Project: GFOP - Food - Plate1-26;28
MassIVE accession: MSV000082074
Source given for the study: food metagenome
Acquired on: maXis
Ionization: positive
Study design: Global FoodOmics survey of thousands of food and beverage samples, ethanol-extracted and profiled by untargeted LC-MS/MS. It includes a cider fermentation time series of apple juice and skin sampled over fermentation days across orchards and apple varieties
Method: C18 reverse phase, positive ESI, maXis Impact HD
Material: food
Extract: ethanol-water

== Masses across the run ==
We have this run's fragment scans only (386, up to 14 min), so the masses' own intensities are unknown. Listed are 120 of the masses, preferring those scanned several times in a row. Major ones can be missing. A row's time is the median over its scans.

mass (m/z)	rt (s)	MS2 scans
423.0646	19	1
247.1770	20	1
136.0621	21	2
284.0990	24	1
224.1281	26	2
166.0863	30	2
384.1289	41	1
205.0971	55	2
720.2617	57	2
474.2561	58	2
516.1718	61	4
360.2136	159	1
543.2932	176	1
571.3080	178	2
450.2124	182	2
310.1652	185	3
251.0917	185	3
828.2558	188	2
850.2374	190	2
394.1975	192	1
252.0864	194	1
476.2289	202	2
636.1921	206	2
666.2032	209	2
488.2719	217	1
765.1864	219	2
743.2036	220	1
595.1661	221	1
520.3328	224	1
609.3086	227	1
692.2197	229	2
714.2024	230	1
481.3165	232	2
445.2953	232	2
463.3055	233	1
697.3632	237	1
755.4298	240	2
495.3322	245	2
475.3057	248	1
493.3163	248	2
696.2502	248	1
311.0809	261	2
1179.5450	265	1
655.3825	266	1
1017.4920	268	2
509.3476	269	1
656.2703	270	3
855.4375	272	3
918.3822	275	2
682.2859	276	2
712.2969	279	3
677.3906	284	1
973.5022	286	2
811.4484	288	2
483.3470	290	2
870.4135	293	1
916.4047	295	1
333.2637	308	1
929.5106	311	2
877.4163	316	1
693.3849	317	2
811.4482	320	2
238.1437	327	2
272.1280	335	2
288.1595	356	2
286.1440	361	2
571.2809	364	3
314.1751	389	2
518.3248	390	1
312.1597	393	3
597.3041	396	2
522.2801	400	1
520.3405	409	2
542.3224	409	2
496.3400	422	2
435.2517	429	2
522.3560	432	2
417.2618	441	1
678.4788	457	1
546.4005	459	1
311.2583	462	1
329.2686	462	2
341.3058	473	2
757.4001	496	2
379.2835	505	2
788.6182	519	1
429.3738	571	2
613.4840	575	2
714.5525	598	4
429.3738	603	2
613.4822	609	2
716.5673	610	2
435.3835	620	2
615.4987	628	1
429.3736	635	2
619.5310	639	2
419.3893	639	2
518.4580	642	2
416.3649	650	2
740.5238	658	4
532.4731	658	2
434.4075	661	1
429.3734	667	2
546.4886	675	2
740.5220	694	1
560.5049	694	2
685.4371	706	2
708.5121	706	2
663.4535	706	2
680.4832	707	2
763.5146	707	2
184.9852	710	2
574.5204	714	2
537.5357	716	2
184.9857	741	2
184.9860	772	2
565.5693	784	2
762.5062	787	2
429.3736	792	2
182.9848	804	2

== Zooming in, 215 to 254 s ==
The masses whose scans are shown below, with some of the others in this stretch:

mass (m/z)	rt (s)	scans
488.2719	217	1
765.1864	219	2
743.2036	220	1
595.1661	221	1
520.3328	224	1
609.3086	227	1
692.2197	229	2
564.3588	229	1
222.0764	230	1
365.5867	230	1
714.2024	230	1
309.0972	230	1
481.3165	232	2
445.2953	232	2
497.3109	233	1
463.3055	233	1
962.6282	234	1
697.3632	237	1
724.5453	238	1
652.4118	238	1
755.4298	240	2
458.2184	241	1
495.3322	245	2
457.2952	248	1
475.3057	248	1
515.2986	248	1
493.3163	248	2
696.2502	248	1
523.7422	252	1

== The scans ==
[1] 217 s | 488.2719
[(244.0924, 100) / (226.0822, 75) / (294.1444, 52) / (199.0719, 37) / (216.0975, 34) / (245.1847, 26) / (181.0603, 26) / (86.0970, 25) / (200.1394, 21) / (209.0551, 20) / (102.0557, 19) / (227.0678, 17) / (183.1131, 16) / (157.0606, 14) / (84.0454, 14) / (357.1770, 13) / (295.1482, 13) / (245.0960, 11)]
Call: C21H38N5O8+; most likely C21H37N5O8 as [M+H]+. No structure assigned. Estimated probability 1.00. Likely class: Polypeptides.
Peaks:
- 86.0970: C5H12N+
- 102.0557: C4H8NO2+
- 157.0606: C6H9N2O3+
- 181.0603: C8H9N2O3+
- 183.1131: C9H15N2O2+
- 199.0719: C8H11N2O4+
- 200.1394: C9H18N3O2+
- 209.0551: C9H9N2O4+
- 216.0975: C8H14N3O4+
- 226.0822: C9H12N3O4+
- 244.0924: C9H14N3O5+
- 294.1444: C14H20N3O4+
- 357.1770: C15H25N4O6+
Chance of each structure for C21H37N5O8 [M+H]+:
- CC(C)CC(NC(=O)C(CC(C)C)NC(=O)C(CC(N)=O)NC(=O)C(N)CCC(=O)O)C(=O)O (in silico) 6%
- CCC(C)C(NC(=O)C(CC(N)=O)NC(=O)C(N)CCC(=O)O)C(=O)NC(CC(C)C)C(=O)O (in silico) 5%
- CCC(C)C(NC(=O)C(CC(C)C)NC(=O)C(CC(N)=O)NC(=O)C(N)CCC(=O)O)C(=O)O (in silico) 3%
- not listed 86%

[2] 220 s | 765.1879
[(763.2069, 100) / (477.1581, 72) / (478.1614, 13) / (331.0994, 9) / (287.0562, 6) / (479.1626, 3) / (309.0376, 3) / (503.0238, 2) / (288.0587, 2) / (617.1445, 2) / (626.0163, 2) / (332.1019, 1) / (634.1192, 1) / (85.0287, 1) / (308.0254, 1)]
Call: The ion is C32H38NaO20+. A better scan would help confirm this.

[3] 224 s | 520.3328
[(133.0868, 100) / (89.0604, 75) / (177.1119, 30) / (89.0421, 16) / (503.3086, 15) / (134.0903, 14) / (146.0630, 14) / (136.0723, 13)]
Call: C22H46O12, seen as [M+NH4]+; assigned to undecaethylene glycol, OCCOCCOCCOCCOCCOCCOCCOCCOCCOCCOCCO. Estimated probability 0.93. Likely class: Organooxygen compounds.
Peaks:
- 89.0604: C4H9O2+ (*CCOCCO)
- 133.0868: C6H13O3+ (*CCOCCOCCO)
- 177.1119: C8H17O4+ (*CCOCCOCCOCCO)
- 503.3086: C22H47O12+ (loss of NH3)
Chance of each structure for C22H46O12 [M+NH4]+:
- undecaethylene glycol, OCCOCCOCCOCCOCCOCCOCCOCCOCCOCCOCCO 93%
- not listed 7%

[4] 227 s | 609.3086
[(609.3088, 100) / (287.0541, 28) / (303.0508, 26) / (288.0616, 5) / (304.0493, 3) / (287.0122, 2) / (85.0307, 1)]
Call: Best ion formula, uncertain: C26H50NaO14+. Another ion of the same compound would help confirm this. Estimated probability 0.70.
Peaks:
- 287.0541: C15H11O6+
- 609.3088: C26H50NaO14+ (precursor)

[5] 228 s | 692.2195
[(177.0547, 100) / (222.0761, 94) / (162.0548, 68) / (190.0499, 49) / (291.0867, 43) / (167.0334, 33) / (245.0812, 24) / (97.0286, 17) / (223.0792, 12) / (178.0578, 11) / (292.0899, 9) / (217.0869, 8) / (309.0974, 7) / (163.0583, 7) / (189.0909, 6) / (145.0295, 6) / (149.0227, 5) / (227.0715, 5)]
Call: Best ion formula, uncertain: C32H38NO16+. Estimated probability 0.74.
Peaks:
- 97.0286: C5H5O2+
- 149.0227: C8H5O3+
- 162.0548: C9H8NO2+
- 167.0334: C8H7O4+
- 177.0547: C10H9O3+
- 189.0909: C12H13O2+
- 190.0499: C10H8NO3+
- 217.0869: C13H13O3+
- 222.0761: C11H12NO4+
- 245.0812: C14H13O4+
- 291.0867: C15H15O6+
- 309.0974: C15H17O7+

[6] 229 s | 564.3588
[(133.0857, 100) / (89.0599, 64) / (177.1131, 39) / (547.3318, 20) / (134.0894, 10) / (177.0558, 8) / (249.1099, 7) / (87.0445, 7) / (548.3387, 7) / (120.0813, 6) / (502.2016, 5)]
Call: C24H50O13, seen as [M+NH4]+; assigned to dodecaethylene glycol, OCCOCCOCCOCCOCCOCCOCCOCCOCCOCCOCCOCCO. Estimated probability 0.94. Likely class: Organooxygen compounds.
Peaks:
- 87.0445: C4H7O2+
- 89.0599: C4H9O2+ (*CCOCCO)
- 133.0857: C6H13O3+ (*CCOCCOCCO)
- 177.1131: C8H17O4+ (*CCOCCOCCOCCO)
- 547.3318: C24H51O13+ (loss of NH3)
Chance of each structure for C24H50O13 [M+NH4]+:
- dodecaethylene glycol, OCCOCCOCCOCCOCCOCCOCCOCCOCCOCCOCCOCCO 94%
- not listed 6%

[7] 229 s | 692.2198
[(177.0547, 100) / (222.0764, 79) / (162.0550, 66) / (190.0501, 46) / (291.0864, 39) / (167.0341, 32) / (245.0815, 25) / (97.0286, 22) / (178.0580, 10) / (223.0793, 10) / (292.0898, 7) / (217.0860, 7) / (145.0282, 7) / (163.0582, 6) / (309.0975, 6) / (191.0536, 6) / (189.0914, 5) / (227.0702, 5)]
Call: Best ion formula, uncertain: C32H38NO16+. Estimated probability 0.74.
Peaks:
- 97.0286: C5H5O2+
- 145.0282: C9H5O2+
- 162.0550: C9H8NO2+
- 167.0341: C8H7O4+
- 177.0547: C10H9O3+
- 189.0914: C12H13O2+
- 190.0501: C10H8NO3+
- 217.0860: C13H13O3+
- 222.0764: C11H12NO4+
- 227.0702: C14H11O3+
- 245.0815: C14H13O4+
- 291.0864: C15H15O6+
- 309.0975: C15H17O7+

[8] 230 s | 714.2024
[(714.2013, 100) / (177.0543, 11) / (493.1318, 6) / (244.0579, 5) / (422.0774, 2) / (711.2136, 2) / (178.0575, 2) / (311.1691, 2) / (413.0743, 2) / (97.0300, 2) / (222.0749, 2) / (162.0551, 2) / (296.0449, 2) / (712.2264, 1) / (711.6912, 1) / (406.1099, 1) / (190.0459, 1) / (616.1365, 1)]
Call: Best ion formula, uncertain: C32H37NNaO16+. Another ion of the same compound would help confirm this. Estimated probability 0.73.
Peaks:
- 162.0551: C9H8NO2+
- 177.0543: C10H9O3+
- 244.0579: C11H11NNaO4+
- 311.1691: C13H27O8+
- 406.1099: C17H21NNaO9+
- 413.0743: C20H15NO9+•
- 422.0774: C11H20NO16+
- 493.1318: C21H26NaO12+
- 714.2013: C32H37NNaO16+ (precursor)

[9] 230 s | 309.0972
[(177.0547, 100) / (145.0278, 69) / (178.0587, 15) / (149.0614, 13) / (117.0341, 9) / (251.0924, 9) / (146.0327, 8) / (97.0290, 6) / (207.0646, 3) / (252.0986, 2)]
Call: C15H17O7+; most likely C15H16O7 as [M+H]+. No structure assigned. Estimated probability 0.89. Likely class: Cinnamic acids and derivatives.
Peaks:
- 97.0290: C5H5O2+
- 117.0341: C8H5O+
- 145.0278: C9H5O2+
- 177.0547: C10H9O3+
- 251.0924: C13H15O5+ (loss of C2H2O2)

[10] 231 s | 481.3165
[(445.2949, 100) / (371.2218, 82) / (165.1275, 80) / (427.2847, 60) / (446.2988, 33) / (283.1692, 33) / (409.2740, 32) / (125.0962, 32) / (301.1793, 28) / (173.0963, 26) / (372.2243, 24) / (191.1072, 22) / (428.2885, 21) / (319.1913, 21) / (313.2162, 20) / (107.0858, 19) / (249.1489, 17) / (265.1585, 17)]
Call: The ion is C27H45O7+. Estimated probability 1.00. Likely class: Steroids and steroid derivatives.
Peaks:
- 107.0858: C8H11+
- 125.0962: C8H13O+
- 165.1275: C11H17O+
- 173.0963: C12H13O+
- 191.1072: C12H15O2+
- 249.1489: C15H21O3+
- 319.1913: C19H27O4+
- 409.2740: C27H37O3+
- 427.2847: C27H39O4+ (loss of 3 H2O)
- 445.2949: C27H41O5+ (loss of 2 H2O)

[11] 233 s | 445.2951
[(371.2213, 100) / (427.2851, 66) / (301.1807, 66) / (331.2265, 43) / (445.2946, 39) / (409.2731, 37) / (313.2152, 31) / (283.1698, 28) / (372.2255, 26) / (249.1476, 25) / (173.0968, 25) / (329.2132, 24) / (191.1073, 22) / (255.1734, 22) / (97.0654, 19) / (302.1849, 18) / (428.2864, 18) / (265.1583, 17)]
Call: The ion is C27H41O5+. Estimated probability 1.00. Likely class: Steroids and steroid derivatives.
Peaks:
- 97.0654: C6H9O+
- 173.0968: C12H13O+
- 191.1073: C12H15O2+
- 249.1476: C15H21O3+
- 255.1734: C18H23O+
- 283.1698: C19H23O2+
- 301.1807: C19H25O3+
- 313.2152: C21H29O2+
- 331.2265: C21H31O3+
- 371.2213: C23H31O4+ (loss of C4H10O)
- 409.2731: C27H37O3+ (loss of 2 H2O)
- 427.2851: C27H39O4+ (loss of H2O)
- 445.2946: C27H41O5+ (precursor)

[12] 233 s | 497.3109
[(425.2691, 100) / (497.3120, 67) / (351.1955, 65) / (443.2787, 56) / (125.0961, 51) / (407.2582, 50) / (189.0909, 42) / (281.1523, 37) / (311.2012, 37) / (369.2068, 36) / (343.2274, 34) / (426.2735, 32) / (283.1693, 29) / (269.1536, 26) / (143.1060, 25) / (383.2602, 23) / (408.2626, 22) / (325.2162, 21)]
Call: C27H45O8+; most likely C27H44O8 as [M+H]+. No structure assigned. Estimated probability 0.84.
Peaks:
- 125.0961: C8H13O+
- 143.1060: C8H15O2+
- 189.0909: C12H13O2+
- 269.1536: C18H21O2+
- 407.2582: C27H35O3+
- 425.2691: C27H37O4+
- 443.2787: C27H39O5+ (loss of 3 H2O)
- 497.3120: C27H45O8+ (precursor)
Chance of each structure for C27H44O8 [M+H]+:
- Turkesterone, CC(C)(O)CCC(O)C(C)(O)C1CCC2(O)C3=CC(=O)C4CC(O)C(O)CC4(C)C3C(O)CC12C 10%
- CC(C)(O)CCC(O)C(C)(O)C1CCC2(O)C3=CC(=O)C4(O)CC(O)C(O)CC4(C)C3CCC12C 6%
- not listed 84%

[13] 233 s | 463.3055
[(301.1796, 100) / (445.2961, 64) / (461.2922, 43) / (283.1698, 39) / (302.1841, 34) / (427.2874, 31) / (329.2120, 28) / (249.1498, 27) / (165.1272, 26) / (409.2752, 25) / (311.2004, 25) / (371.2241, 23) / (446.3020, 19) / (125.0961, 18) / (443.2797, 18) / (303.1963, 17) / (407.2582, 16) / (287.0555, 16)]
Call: Tentatively Ecdysterone, CC(C)(O)CCC(O)C(C)(O)C1CCC2(O)C3=CC(=O)C4CC(O)C(O)CC4(C)C3CCC12C or a related isomer (C27H44O7, [M+H-H2O]+).

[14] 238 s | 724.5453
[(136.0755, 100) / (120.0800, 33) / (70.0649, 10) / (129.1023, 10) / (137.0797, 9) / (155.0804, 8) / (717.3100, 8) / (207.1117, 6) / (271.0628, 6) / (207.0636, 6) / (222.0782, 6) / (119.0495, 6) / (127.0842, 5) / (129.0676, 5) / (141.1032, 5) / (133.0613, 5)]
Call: By mass alone: 136.0755 C8H10NO+, 129.1023 C6H13N2O+, 70.0649 C4H8N+. Formula: undetermined. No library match.

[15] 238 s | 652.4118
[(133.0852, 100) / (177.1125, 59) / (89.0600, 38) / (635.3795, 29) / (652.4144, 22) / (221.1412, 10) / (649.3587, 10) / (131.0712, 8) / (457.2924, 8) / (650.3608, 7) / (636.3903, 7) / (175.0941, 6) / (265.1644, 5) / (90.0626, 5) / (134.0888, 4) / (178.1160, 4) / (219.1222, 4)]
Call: [M+NH4]+ of C28H58O15, probably HO-PEG14-OH, OCCOCCOCCOCCOCCOCCOCCOCCOCCOCCOCCOCCOCCOCCO. Estimated probability 0.85. Likely class: Organooxygen compounds.
Peaks:
- 89.0600: C4H9O2+ (*CCOCCO)
- 131.0712: C6H11O3+
- 133.0852: C6H13O3+ (*CCOCCOCCO)
- 177.1125: C8H17O4+ (*CCOCCOCCOCCO)
- 265.1644: C12H25O6+ (*CCOCCOCCOCCOCCOCCO)
- 652.4144: C28H62NO15+ (precursor)
Chance of each structure for C28H58O15 [M+NH4]+:
- HO-PEG14-OH, OCCOCCOCCOCCOCCOCCOCCOCCOCCOCCOCCOCCOCCOCCO 85%
- not listed 15%

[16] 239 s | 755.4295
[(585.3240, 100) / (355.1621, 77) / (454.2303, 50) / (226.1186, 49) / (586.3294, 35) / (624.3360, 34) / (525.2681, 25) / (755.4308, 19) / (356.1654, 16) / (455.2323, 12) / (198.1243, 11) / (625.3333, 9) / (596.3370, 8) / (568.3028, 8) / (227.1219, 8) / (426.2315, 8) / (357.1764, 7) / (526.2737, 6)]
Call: C34H59N8O11+; most likely C34H58N8O11 as [M+H]+. No structure assigned. Estimated probability 0.91.
Peaks:
- 198.1243: C9H16N3O2+
- 226.1186: C10H16N3O3+
- 568.3028: C31H42N3O7+
- 585.3240: C26H45N6O9+
- 755.4308: C34H59N8O11+ (precursor)

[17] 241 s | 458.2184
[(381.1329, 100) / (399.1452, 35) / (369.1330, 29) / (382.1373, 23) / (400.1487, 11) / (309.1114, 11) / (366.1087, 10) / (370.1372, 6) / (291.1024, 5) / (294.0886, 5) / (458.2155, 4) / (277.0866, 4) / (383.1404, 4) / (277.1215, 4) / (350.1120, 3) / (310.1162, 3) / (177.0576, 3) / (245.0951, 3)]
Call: Mass differences fit C3H9N to 399.1452. Formula: undetermined. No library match.

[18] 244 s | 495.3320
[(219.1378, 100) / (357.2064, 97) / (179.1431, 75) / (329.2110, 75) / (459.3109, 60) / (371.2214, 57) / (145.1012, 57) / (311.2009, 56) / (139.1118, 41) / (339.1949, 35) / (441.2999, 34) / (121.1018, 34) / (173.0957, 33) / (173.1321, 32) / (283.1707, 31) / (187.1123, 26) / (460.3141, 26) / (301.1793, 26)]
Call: Level 2: C28H46O7 | [M+H]+ | CC(CC(O)C(C)(O)C1CCC2(O)C3=C(CCC12C)C1(C)CC(O)C(O)CC1C(=O)C3)C(C)(C)O.
Peaks:
- 121.1018: C9H13+
- 139.1118: C9H15O+
- 145.1012: C11H13+
- 173.0957: C12H13O+
- 173.1321: C13H17+
- 179.1431: C12H19O+
- 187.1123: C13H15O+
- 219.1378: C14H19O2+
- 441.2999: C28H41O4+ (loss of 3 H2O)
- 459.3109: C28H43O5+ (loss of 2 H2O)

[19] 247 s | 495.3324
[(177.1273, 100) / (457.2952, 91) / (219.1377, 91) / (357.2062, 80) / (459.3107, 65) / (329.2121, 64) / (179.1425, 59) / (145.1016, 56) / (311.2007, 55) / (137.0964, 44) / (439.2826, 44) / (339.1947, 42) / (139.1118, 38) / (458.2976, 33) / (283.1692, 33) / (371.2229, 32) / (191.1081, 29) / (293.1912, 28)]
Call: [M+H]+ of C28H46O7; best candidate, uncertain: CC(CC(O)C(C)(O)C1CCC2(O)C3=C(CCC12C)C1(C)CC(O)C(O)CC1C(=O)C3)C(C)(C)O.

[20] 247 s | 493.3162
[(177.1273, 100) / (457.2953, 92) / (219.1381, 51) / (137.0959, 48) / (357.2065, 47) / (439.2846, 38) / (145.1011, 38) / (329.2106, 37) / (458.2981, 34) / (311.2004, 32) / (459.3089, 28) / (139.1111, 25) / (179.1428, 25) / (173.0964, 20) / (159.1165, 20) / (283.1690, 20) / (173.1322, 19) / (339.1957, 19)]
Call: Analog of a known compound (CC(CC(O)C(C)(O)C1CCC2(O)C3=C(CCC12C)C1(C)CC(O)C(O)CC1C(=O)C3)C(C)(C)O); mass difference -2.0157, -H2. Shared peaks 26, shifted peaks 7. That gives C28H44O7 ([M+H]+). Treat the relationship as a lead only.
Peaks:
- 137.0959: C9H13O+
- 139.1111: C9H15O+
- 145.1011: C11H13+
- 159.1165: C12H15+
- 173.0964: C12H13O+
- 173.1322: C13H17+
- 177.1273: C12H17O+
- 179.1428: C12H19O+
- 219.1381: C14H19O2+
- 329.2106: C21H29O3+
- 439.2846: C28H39O4+ (loss of 3 H2O)
- 457.2953: C28H41O5+ (loss of 2 H2O)

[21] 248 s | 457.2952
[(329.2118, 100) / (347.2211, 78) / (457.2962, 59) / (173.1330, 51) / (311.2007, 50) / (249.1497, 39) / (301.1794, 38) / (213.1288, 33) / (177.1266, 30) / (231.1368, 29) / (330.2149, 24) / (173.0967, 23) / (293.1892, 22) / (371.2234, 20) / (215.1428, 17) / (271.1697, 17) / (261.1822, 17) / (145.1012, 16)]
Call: Comes out with scan 20, and together they fit one molecule, C28H44O7, as [M+H]+ there and [M+H-2H2O]+ here. The ion is then C28H41O5+.
Peaks:
- 145.1012: C11H13+
- 173.0967: C12H13O+
- 173.1330: C13H17+
- 177.1266: C12H17O+
- 215.1428: C15H19O+
- 249.1497: C15H21O3+
- 271.1697: C18H23O2+
- 293.1892: C21H25O+
- 301.1794: C19H25O3+
- 311.2007: C21H27O2+
- 329.2118: C21H29O3+
- 347.2211: C21H31O4+
- 371.2234: C23H31O4+ (loss of C5H10O)
- 457.2962: C28H41O5+ (precursor)

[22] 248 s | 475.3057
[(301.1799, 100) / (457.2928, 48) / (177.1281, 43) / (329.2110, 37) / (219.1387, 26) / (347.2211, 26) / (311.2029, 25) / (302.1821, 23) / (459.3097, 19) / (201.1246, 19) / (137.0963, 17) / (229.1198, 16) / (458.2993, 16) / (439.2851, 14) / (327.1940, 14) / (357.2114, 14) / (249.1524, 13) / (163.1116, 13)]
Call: Comes out with scan 20, and together they fit one molecule, C28H44O7, as [M+H]+ there and [M+H-H2O]+ here. The ion is then C28H43O6+.
Peaks:
- 137.0963: C9H13O+
- 163.1116: C11H15O+
- 177.1281: C12H17O+
- 219.1387: C14H19O2+
- 301.1799: C19H25O3+
- 327.1940: C21H27O3+
- 329.2110: C21H29O3+
- 347.2211: C21H31O4+
- 439.2851: C28H39O4+ (loss of 2 H2O)
- 457.2928: C28H41O5+ (loss of H2O)

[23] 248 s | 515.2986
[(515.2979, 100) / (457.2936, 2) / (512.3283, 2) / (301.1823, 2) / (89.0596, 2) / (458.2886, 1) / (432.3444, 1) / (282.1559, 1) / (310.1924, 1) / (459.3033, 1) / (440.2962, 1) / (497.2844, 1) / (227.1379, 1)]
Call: Comes out with scan 20, and together they fit one molecule, C28H44O7, as [M+H]+ there and [M+Na]+ here. That would make the ion C28H44NaO7+.

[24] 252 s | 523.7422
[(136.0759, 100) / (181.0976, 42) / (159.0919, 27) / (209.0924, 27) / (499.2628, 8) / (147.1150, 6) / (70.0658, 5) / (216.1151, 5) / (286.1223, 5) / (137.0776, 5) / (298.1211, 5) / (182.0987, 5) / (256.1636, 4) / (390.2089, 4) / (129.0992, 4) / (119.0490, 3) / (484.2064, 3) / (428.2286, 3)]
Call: By mass alone: 159.0919 C10H11N2+, 136.0759 C8H10NO+. Formula: undetermined. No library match.

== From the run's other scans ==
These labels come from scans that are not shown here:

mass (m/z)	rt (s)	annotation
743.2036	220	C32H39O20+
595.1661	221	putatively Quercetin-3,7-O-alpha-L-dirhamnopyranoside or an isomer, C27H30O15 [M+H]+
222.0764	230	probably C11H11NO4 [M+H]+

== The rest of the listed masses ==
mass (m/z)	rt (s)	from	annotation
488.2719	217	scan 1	probably C21H37N5O8 [M+H]+
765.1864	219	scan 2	probably C32H38NaO20+
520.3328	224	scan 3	undecaethylene glycol, C22H46O12 [M+NH4]+, usually a lab contaminant
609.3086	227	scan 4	tentatively C26H50NaO14+
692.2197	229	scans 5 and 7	tentatively C32H38NO16+
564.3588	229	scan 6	dodecaethylene glycol, C24H50O13 [M+NH4]+, usually a lab contaminant
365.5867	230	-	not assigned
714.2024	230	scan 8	tentatively C32H37NNaO16+
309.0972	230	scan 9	probably C15H16O7 [M+H]+
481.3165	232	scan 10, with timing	probably [M+H]+ of the molecule that gives 463.3055 (tentatively Ecdysterone or an isomer)
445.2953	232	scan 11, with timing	probably [M+H-2H2O]+ of the molecule that gives 463.3055 (tentatively Ecdysterone or an isomer)
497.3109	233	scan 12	probably C27H44O8 [M+H]+
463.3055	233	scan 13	tentatively Ecdysterone or an isomer, C27H44O7 [M+H-H2O]+
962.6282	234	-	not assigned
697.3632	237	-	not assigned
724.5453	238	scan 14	not assigned
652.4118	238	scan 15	likely HO-PEG14-OH, C28H58O15 [M+NH4]+, usually a lab contaminant
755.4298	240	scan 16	probably C34H58N8O11 [M+H]+
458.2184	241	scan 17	not assigned
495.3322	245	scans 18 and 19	putatively CC(CC(O)C(C)(O)C1CCC2(O)C3=C(CCC12C)C1(C)CC(O)C(O)CC1C(=O)C3)C(C)(C)O, C28H46O7 [M+H]+
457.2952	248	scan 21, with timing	probably [M+H-2H2O]+ of the molecule that gives 493.3163 (C28H44O7)
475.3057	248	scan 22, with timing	probably [M+H-H2O]+ of the molecule that gives 493.3163 (C28H44O7)
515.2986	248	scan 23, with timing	probably [M+Na]+ of the molecule that gives 493.3163 (C28H44O7)
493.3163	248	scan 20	probably C28H44O7 [M+H]+
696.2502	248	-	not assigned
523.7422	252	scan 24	not assigned

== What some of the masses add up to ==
- At 233 s, 3 masses probably come from one molecule, tentatively Ecdysterone or an isomer (C27H44O7): 463.3055 [M+H-H2O]+, 481.3165 [M+H]+ and 445.2953 [M+H-2H2O]+.
- At 248 s, 4 masses probably come from one molecule, C28H44O7: 493.3163 [M+H]+, 515.2986 [M+Na]+, 475.3057 [M+H-H2O]+ and 457.2952 [M+H-2H2O]+.